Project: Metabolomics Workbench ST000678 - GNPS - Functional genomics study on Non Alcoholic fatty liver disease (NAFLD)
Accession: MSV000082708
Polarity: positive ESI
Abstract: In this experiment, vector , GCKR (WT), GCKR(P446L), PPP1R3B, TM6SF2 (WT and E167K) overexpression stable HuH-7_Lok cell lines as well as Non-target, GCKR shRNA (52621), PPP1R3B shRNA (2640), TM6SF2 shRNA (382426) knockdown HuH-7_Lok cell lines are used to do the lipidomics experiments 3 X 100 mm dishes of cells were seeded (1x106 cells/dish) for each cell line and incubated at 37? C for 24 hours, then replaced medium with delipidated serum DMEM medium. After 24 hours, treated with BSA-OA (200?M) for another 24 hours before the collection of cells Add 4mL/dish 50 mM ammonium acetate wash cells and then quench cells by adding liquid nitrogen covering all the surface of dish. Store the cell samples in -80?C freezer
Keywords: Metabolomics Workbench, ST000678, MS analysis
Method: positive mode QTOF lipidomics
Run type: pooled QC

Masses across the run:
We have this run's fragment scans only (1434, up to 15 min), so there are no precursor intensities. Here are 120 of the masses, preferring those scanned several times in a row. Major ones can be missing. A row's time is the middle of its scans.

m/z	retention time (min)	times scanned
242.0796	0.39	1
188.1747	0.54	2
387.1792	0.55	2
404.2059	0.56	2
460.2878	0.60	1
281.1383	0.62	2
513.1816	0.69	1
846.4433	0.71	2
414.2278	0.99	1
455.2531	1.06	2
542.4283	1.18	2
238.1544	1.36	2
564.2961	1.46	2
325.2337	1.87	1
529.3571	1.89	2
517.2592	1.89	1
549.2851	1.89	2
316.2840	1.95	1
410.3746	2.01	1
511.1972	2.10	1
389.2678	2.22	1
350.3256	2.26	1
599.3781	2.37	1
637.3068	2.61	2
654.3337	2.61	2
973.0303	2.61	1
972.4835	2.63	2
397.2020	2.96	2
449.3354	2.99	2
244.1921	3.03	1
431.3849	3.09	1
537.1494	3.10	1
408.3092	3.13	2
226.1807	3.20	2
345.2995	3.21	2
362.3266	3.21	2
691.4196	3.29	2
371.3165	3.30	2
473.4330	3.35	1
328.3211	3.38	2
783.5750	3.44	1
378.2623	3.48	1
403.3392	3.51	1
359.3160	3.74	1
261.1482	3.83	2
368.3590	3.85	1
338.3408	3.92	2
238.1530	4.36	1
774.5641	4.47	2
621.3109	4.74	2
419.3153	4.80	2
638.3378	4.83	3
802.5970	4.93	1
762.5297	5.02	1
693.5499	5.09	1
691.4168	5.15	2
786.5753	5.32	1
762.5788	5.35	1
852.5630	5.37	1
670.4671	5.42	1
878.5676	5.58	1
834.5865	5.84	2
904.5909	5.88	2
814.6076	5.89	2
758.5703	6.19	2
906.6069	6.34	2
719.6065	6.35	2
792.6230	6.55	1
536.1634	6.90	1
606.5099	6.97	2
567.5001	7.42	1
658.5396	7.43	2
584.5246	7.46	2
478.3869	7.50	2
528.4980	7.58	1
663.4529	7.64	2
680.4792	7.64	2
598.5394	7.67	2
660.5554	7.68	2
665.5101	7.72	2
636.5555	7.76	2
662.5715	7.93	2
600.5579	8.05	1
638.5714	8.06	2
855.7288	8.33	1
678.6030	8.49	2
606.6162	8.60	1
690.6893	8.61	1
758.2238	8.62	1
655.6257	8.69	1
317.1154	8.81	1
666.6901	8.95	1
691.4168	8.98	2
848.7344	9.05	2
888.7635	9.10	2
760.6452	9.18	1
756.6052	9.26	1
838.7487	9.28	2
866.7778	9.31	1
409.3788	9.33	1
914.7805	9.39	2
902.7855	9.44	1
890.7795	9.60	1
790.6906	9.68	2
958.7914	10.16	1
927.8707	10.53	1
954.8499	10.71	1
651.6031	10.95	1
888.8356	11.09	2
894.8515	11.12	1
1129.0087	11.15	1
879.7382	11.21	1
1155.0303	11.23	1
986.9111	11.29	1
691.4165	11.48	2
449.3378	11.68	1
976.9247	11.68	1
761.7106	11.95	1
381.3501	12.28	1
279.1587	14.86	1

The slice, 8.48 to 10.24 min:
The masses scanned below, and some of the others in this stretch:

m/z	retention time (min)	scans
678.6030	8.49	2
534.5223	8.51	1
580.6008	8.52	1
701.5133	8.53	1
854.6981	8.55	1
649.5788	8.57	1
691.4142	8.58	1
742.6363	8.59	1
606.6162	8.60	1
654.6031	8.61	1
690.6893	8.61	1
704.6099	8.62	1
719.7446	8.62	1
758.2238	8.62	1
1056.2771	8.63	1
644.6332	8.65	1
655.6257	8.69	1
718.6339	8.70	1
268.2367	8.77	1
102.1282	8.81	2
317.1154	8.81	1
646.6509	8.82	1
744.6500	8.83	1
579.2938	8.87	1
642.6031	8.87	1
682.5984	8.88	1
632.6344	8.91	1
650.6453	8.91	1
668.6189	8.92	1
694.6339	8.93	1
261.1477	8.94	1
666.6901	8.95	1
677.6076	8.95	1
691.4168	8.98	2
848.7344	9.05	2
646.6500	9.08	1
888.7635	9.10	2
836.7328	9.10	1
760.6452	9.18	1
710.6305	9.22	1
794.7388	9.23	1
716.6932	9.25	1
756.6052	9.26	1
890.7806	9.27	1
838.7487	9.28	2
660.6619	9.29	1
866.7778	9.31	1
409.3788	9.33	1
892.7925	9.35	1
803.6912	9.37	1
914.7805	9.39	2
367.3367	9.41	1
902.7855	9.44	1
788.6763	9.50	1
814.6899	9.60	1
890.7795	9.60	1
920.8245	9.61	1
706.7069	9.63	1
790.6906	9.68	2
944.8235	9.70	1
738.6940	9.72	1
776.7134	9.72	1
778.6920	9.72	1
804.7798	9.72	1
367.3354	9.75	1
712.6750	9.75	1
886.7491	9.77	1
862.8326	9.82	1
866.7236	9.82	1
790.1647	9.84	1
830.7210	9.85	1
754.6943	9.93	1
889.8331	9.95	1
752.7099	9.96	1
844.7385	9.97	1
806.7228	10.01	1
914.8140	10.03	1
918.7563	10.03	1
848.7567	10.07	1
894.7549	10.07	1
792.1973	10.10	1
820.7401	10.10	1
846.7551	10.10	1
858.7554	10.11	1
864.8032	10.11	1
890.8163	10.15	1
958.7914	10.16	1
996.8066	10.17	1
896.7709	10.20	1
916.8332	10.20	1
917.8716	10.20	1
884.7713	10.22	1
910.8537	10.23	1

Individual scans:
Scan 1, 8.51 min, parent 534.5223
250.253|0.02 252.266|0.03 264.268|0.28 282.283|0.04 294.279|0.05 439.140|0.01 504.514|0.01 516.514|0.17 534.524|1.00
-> Fragments: 516.514 C35H66NO+, 294.279 C19H36NO+, 264.268 C18H34N+, 250.253 C17H32N+. Cer 18:1;O2/17:0, C35H69NO3, [M+H-H2O]+; ceramide by its class-specific fragments.

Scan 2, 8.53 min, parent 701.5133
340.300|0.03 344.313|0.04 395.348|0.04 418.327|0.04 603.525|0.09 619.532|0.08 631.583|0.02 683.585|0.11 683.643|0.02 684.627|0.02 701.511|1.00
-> Best ion formula, uncertain: C41H74KO6+. This ion alone may not settle the call.

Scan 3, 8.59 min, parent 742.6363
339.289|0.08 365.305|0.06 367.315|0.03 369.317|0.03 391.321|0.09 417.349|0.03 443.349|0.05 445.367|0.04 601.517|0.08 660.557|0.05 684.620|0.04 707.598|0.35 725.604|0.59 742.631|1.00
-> Peaks explained: 725.604 C47H81O5+, 707.598 C47H79O4+, 391.321 C25H43O3+, 339.289 C21H39O3+. Best ion formula, uncertain: C47H84NO5+.

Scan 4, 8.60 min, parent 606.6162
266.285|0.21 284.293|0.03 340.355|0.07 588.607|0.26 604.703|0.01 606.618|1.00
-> Assigned ions: 588.607 C40H78NO+, 266.285 C18H36N+. The ion is C40H80NO2+. Estimated probability 1.00. Likely class: Sphingolipids.

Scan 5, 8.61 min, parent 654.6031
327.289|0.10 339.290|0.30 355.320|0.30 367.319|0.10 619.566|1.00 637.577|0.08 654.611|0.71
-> Peaks explained: 619.566 C40H75O4+, 355.320 C22H43O3+, 339.290 C21H39O3+. diacylglycerol; DG 18:1_19:0; C40H76O5; [M+NH4]+. Double-bond positions are not determined.

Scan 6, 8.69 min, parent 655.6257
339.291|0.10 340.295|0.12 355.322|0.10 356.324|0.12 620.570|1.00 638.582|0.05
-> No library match. Ranked ion formulas (unconfirmed): C41H83O5+ 0.45.

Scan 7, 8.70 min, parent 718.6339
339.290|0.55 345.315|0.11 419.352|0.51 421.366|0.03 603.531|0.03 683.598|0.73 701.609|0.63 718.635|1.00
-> Assigned product ions: 701.609 C45H81O5+, 683.598 C45H79O4+. Fragments are those of a diacylglycerol. Mass fits DG 18:1_24:3, C45H80O5, as [M+NH4]+.

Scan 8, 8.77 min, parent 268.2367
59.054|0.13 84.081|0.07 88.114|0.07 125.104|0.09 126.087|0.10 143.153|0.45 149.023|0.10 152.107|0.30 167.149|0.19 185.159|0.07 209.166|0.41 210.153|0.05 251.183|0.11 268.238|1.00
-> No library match. Formula: undetermined. Small ions: 143.153 C8H19N2+, 84.081 C5H10N+.

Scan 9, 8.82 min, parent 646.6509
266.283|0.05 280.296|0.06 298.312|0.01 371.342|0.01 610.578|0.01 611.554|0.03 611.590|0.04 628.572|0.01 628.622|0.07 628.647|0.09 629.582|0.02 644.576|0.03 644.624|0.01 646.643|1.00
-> Reads as inorganic or metal-containing ion. Estimated probability 0.65.

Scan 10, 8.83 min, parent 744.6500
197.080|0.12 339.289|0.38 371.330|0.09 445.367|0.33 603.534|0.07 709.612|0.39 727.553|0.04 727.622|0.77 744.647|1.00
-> Assigned ions: 727.622 C47H83O5+, 709.612 C47H81O4+, 445.367 C29H49O3+, 371.330 C26H43O+, 339.289 C21H39O3+, 197.080 C10H13O4+. DG 18:1_26:4, C47H82O5, [M+NH4]+; diacylglycerol by its class-specific fragments.

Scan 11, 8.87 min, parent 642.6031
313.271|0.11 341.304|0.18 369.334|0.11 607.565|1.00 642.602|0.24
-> Fragment formulas: 607.565 C39H75O4+, 369.334 C23H45O3+, 341.304 C21H41O3+. Likely formula C39H76O5 ([M+NH4]+, ion C39H80NO5+). Estimated probability 1.00.

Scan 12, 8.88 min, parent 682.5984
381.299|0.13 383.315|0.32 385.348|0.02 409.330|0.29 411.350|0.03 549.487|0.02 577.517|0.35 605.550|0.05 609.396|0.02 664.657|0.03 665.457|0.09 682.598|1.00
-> Assigned product ions: 577.517 C37H69O4+, 383.315 C23H43O4+. triacylglycerol; TG 38:1; C41H76O6; [M+NH4]+.

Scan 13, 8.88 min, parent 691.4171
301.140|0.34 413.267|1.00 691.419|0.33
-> Best ion formula, uncertain: C40H60NaO8+. Estimated probability 0.81.

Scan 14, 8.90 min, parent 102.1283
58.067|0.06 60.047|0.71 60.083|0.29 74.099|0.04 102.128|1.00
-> Best ion formula, uncertain: C6H16N+.

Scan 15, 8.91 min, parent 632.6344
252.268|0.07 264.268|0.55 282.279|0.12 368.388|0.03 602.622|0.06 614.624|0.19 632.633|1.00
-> Assigned ions: 614.624 C42H80NO+, 282.279 C18H36NO+, 264.268 C18H34N+, 252.268 C17H34N+. The ion is C42H82NO2+. Estimated probability 1.00. Likely class: Sphingolipids.

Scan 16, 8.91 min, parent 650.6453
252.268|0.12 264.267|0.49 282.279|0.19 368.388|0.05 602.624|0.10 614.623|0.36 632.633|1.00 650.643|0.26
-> Assigned product ions: 632.633 C42H82NO2+, 614.623 C42H80NO+, 264.267 C18H34N+. Level 3: Cer 18:1;O2/24:0 | C42H83NO3 | [M+H]+.

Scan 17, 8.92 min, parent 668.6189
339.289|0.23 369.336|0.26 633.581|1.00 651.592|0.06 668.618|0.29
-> Peaks explained: 651.592 C41H79O5+, 633.581 C41H77O4+, 369.336 C23H45O3+, 339.289 C21H39O3+. diacylglycerol; DG 18:1_20:0; C41H78O5; [M+NH4]+.

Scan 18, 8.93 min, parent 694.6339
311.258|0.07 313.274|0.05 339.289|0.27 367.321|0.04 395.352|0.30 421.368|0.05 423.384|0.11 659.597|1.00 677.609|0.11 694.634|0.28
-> Peaks explained: 677.609 C43H81O5+, 659.597 C43H79O4+, 423.384 C27H51O3+, 395.352 C25H47O3+, 339.289 C21H39O3+, 311.258 C19H35O3+. DG 40:2, C43H80O5, [M+NH4]+; diacylglycerol by its class-specific fragments.

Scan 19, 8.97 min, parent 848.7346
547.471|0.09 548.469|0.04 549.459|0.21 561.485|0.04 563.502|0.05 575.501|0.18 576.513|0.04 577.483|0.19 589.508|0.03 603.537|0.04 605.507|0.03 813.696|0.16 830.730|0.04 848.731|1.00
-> Assigned ions: 813.696 C52H93O6+, 577.483 C36H65O5+, 575.501 C37H67O4+, 563.502 C36H67O4+, 561.485 C36H65O4+, 547.471 C35H63O4+. Best ion formula, uncertain: C52H98NO7+. Estimated probability 0.77.

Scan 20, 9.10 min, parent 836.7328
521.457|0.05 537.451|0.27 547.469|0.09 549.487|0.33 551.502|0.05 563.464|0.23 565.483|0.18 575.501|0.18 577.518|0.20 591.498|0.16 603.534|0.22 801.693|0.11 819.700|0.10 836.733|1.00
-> Peaks explained: 603.534 C39H71O4+, 577.518 C37H69O4+, 575.501 C37H67O4+, 563.464 C35H63O5+, 549.487 C35H65O4+, 537.451 C33H61O5+. Likely formula C51H94O7 ([M+NH4]+, ion C51H98NO7+). Estimated probability 0.93.

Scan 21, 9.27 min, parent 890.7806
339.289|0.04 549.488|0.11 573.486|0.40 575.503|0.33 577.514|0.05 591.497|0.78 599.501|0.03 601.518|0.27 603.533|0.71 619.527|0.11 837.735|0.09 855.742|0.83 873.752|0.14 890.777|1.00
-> Peaks explained: 855.742 C55H99O6+, 603.533 C39H71O4+, 591.497 C37H67O5+, 573.486 C37H65O4+. Best ion formula, uncertain: C55H104NO7+.

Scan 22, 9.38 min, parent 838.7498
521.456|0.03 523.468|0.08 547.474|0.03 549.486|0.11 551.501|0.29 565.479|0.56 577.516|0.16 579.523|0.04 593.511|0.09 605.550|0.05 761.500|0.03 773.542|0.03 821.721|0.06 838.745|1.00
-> Fragments: 577.516 C37H69O4+, 565.479 C35H65O5+, 551.501 C35H67O4+, 549.486 C35H65O4+. Best ion formula, uncertain: C51H100NO7+.

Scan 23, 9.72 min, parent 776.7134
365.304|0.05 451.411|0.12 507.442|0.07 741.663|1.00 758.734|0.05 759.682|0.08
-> Fragments: 759.682 C49H91O5+, 507.442 C32H59O4+, 365.304 C23H41O3+. The ion is C49H94NO5+.

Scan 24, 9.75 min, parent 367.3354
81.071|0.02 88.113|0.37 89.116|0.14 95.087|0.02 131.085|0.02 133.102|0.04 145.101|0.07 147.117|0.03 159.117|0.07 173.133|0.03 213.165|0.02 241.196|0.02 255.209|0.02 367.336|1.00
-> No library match. Formula: undetermined. Small ions: 173.133 C13H17+, 159.117 C12H15+, 147.117 C11H15+, 145.101 C11H13+, 133.102 C10H13+.

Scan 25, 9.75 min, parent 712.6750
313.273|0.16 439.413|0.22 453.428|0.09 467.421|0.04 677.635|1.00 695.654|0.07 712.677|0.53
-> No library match. Ranked ion formulas (unconfirmed): C44H91NO3P+ 0.10. Neutral losses: H2O + NH3 to 677.635.

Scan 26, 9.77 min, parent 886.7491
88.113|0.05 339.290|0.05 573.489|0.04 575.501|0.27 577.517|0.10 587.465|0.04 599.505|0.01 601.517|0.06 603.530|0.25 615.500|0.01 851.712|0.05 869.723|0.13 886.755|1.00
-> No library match. Formula: undetermined. Neutral losses: NH3 to 869.723, H2O + NH3 to 851.712.

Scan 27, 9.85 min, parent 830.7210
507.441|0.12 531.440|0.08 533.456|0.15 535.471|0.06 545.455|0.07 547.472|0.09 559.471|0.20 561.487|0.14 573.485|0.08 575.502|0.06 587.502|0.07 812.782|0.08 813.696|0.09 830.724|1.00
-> Peaks explained: 559.471 C36H63O4+, 533.456 C34H61O4+. The ion is C52H96NO6+. Estimated probability 0.97.

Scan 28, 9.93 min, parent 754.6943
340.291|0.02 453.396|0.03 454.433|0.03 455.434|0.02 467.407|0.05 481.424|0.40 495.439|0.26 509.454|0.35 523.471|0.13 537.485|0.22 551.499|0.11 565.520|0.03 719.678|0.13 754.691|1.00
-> Peaks explained: 537.485 C34H65O4+, 523.471 C33H63O4+, 509.454 C32H61O4+, 495.439 C31H59O4+, 481.424 C30H57O4+, 467.407 C29H55O4+. The ion is C46H92NO6+. Estimated probability 1.00.

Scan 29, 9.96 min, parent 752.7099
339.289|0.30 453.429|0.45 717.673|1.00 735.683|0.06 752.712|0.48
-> Assigned ions: 717.673 C47H89O4+, 453.429 C29H57O3+, 339.289 C21H39O3+. Likely formula C47H90O5 ([M+NH4]+, ion C47H94NO5+). Estimated probability 1.00.

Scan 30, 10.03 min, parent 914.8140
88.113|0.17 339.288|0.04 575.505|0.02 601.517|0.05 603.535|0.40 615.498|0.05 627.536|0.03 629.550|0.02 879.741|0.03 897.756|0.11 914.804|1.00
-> Fragments: 603.535 C39H71O4+, 601.517 C39H69O4+. The ion is C58H108NO6+. Estimated probability 0.99.

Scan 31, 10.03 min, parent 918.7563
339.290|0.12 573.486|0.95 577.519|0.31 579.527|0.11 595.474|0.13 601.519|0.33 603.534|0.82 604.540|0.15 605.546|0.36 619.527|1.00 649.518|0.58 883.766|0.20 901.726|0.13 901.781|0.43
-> Assigned product ions: 649.518 C43H69O4+, 619.527 C39H71O5+, 603.534 C39H71O4+, 573.486 C37H65O4+. Likely formula C59H96O6 ([M+NH4]+, ion C59H100NO6+). Estimated probability 0.91.

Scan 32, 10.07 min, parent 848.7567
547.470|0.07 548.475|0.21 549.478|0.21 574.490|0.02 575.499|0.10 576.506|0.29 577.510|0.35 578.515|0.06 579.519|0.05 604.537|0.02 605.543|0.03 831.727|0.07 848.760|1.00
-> Best ion formula, uncertain: C53H100NO6+. What was isolated is the M+2 isotope of that ion.

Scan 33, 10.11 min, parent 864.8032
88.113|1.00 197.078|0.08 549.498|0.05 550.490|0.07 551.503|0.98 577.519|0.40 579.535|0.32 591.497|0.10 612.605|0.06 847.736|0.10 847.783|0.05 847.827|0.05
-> The ion is best explained as C54H106NO6+.

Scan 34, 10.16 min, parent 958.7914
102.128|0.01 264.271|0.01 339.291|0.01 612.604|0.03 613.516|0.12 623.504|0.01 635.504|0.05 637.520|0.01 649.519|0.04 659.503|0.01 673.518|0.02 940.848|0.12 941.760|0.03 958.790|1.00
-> Fragment formulas: 635.504 C42H67O4+, 613.516 C40H69O4+. The ion is C62H104NO6+. Estimated probability 0.98.

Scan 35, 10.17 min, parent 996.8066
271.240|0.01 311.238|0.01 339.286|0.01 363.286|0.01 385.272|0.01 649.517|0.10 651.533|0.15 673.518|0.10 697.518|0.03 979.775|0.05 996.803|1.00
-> Fragment formulas: 651.533 C43H71O4+, 649.517 C43H69O4+. [M+NH4]+ of TG 62:12, C65H102O6 (rule-based lipid annotation).

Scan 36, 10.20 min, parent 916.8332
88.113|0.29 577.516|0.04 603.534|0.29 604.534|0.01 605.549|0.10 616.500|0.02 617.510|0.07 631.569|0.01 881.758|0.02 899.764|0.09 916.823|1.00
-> Fragments: 605.549 C39H73O4+, 603.534 C39H71O4+, 577.516 C37H69O4+. Formula only (level 4): ion C58H110NO6+; adduct uncertain.

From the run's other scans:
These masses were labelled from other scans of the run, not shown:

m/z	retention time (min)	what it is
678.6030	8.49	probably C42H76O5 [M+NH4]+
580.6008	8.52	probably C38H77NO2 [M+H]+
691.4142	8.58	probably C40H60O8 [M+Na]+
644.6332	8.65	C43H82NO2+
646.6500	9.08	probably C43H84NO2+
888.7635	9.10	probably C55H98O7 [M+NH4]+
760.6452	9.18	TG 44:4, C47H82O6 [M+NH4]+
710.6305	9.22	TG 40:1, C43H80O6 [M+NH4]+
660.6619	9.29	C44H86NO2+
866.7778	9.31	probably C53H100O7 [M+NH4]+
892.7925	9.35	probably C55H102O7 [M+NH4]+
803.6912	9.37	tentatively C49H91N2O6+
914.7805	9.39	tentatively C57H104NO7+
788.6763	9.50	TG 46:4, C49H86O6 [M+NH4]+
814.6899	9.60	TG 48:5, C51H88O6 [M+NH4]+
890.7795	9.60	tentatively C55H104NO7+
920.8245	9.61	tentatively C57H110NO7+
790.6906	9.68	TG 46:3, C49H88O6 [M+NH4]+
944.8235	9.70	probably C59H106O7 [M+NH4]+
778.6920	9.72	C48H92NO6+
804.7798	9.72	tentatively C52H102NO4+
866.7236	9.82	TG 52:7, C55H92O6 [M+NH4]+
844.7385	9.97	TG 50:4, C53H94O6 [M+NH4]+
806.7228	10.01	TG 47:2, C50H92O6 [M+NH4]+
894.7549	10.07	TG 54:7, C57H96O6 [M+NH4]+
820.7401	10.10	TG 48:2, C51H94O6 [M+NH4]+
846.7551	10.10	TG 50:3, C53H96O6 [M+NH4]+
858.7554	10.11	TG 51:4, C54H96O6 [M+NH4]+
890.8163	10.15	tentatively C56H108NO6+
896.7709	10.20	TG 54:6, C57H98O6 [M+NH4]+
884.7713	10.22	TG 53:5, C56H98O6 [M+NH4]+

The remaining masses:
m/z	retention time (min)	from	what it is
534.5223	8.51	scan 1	Cer 18:1;O2/17:0, C35H69NO3 [M+H-H2O]+
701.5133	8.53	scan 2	tentatively C41H74KO6+
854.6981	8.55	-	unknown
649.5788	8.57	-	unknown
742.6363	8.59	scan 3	tentatively C47H84NO5+
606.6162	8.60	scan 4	C40H80NO2+
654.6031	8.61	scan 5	DG 18:1_19:0, C40H76O5 [M+NH4]+
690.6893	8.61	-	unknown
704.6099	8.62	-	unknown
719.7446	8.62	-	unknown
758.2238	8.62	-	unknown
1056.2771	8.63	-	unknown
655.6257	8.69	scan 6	unknown
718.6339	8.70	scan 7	DG 18:1_24:3, C45H80O5 [M+NH4]+
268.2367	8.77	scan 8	unknown
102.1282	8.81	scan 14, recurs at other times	tentatively C6H16N+ (perhaps background, or a peak's tail)
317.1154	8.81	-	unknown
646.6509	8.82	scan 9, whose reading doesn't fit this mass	unknown
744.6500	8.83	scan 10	DG 18:1_26:4, C47H82O5 [M+NH4]+
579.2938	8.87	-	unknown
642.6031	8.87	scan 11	probably C39H76O5 [M+NH4]+
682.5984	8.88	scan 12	TG 38:1, C41H76O6 [M+NH4]+
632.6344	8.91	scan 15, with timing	probably [M+H-H2O]+ of the molecule that gives 650.6453 (Cer 18:1;O2/24:0)
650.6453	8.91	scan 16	Cer 18:1;O2/24:0, C42H83NO3 [M+H]+
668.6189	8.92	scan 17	DG 18:1_20:0, C41H78O5 [M+NH4]+
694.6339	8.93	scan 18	DG 40:2, C43H80O5 [M+NH4]+
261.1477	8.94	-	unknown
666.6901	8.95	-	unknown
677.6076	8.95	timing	probably [M+H]+ of the molecule that gives 694.6339 (DG 40:2)
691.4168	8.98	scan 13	tentatively C40H60NaO8+
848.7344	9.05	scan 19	tentatively C52H98NO7+
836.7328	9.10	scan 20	probably C51H94O7 [M+NH4]+
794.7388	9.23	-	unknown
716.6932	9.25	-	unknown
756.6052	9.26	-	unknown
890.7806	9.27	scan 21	tentatively C55H104NO7+
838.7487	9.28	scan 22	tentatively C51H100NO7+
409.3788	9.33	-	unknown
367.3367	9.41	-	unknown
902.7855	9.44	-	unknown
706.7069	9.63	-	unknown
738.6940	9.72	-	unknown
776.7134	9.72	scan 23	probably C49H94NO5+
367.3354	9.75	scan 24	unknown
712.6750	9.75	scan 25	unknown
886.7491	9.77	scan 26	unknown
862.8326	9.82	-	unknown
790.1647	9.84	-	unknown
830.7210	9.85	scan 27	C52H96NO6+
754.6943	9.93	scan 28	C46H92NO6+
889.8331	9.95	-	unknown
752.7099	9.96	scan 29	probably C47H90O5 [M+NH4]+
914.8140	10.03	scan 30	C58H108NO6+
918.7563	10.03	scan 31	probably C59H96O6 [M+NH4]+
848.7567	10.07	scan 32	perhaps an isotope peak of C53H100NO6+
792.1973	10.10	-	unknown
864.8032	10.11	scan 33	C54H106NO6+
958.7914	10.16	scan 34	C62H104NO6+
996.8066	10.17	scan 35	TG 62:12, C65H102O6 [M+NH4]+
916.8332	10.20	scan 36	C58H110NO6+
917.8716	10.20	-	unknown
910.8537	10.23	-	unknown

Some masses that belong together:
- At 8.91 min, 2 masses probably come from one molecule, Cer 18:1;O2/24:0 (C42H83NO3): 650.6453 [M+H]+ and 632.6344 [M+H-H2O]+.
- At 8.93 min, 2 masses probably come from one molecule, DG 40:2 (C43H80O5): 694.6339 [M+NH4]+ and 677.6076 [M+H]+.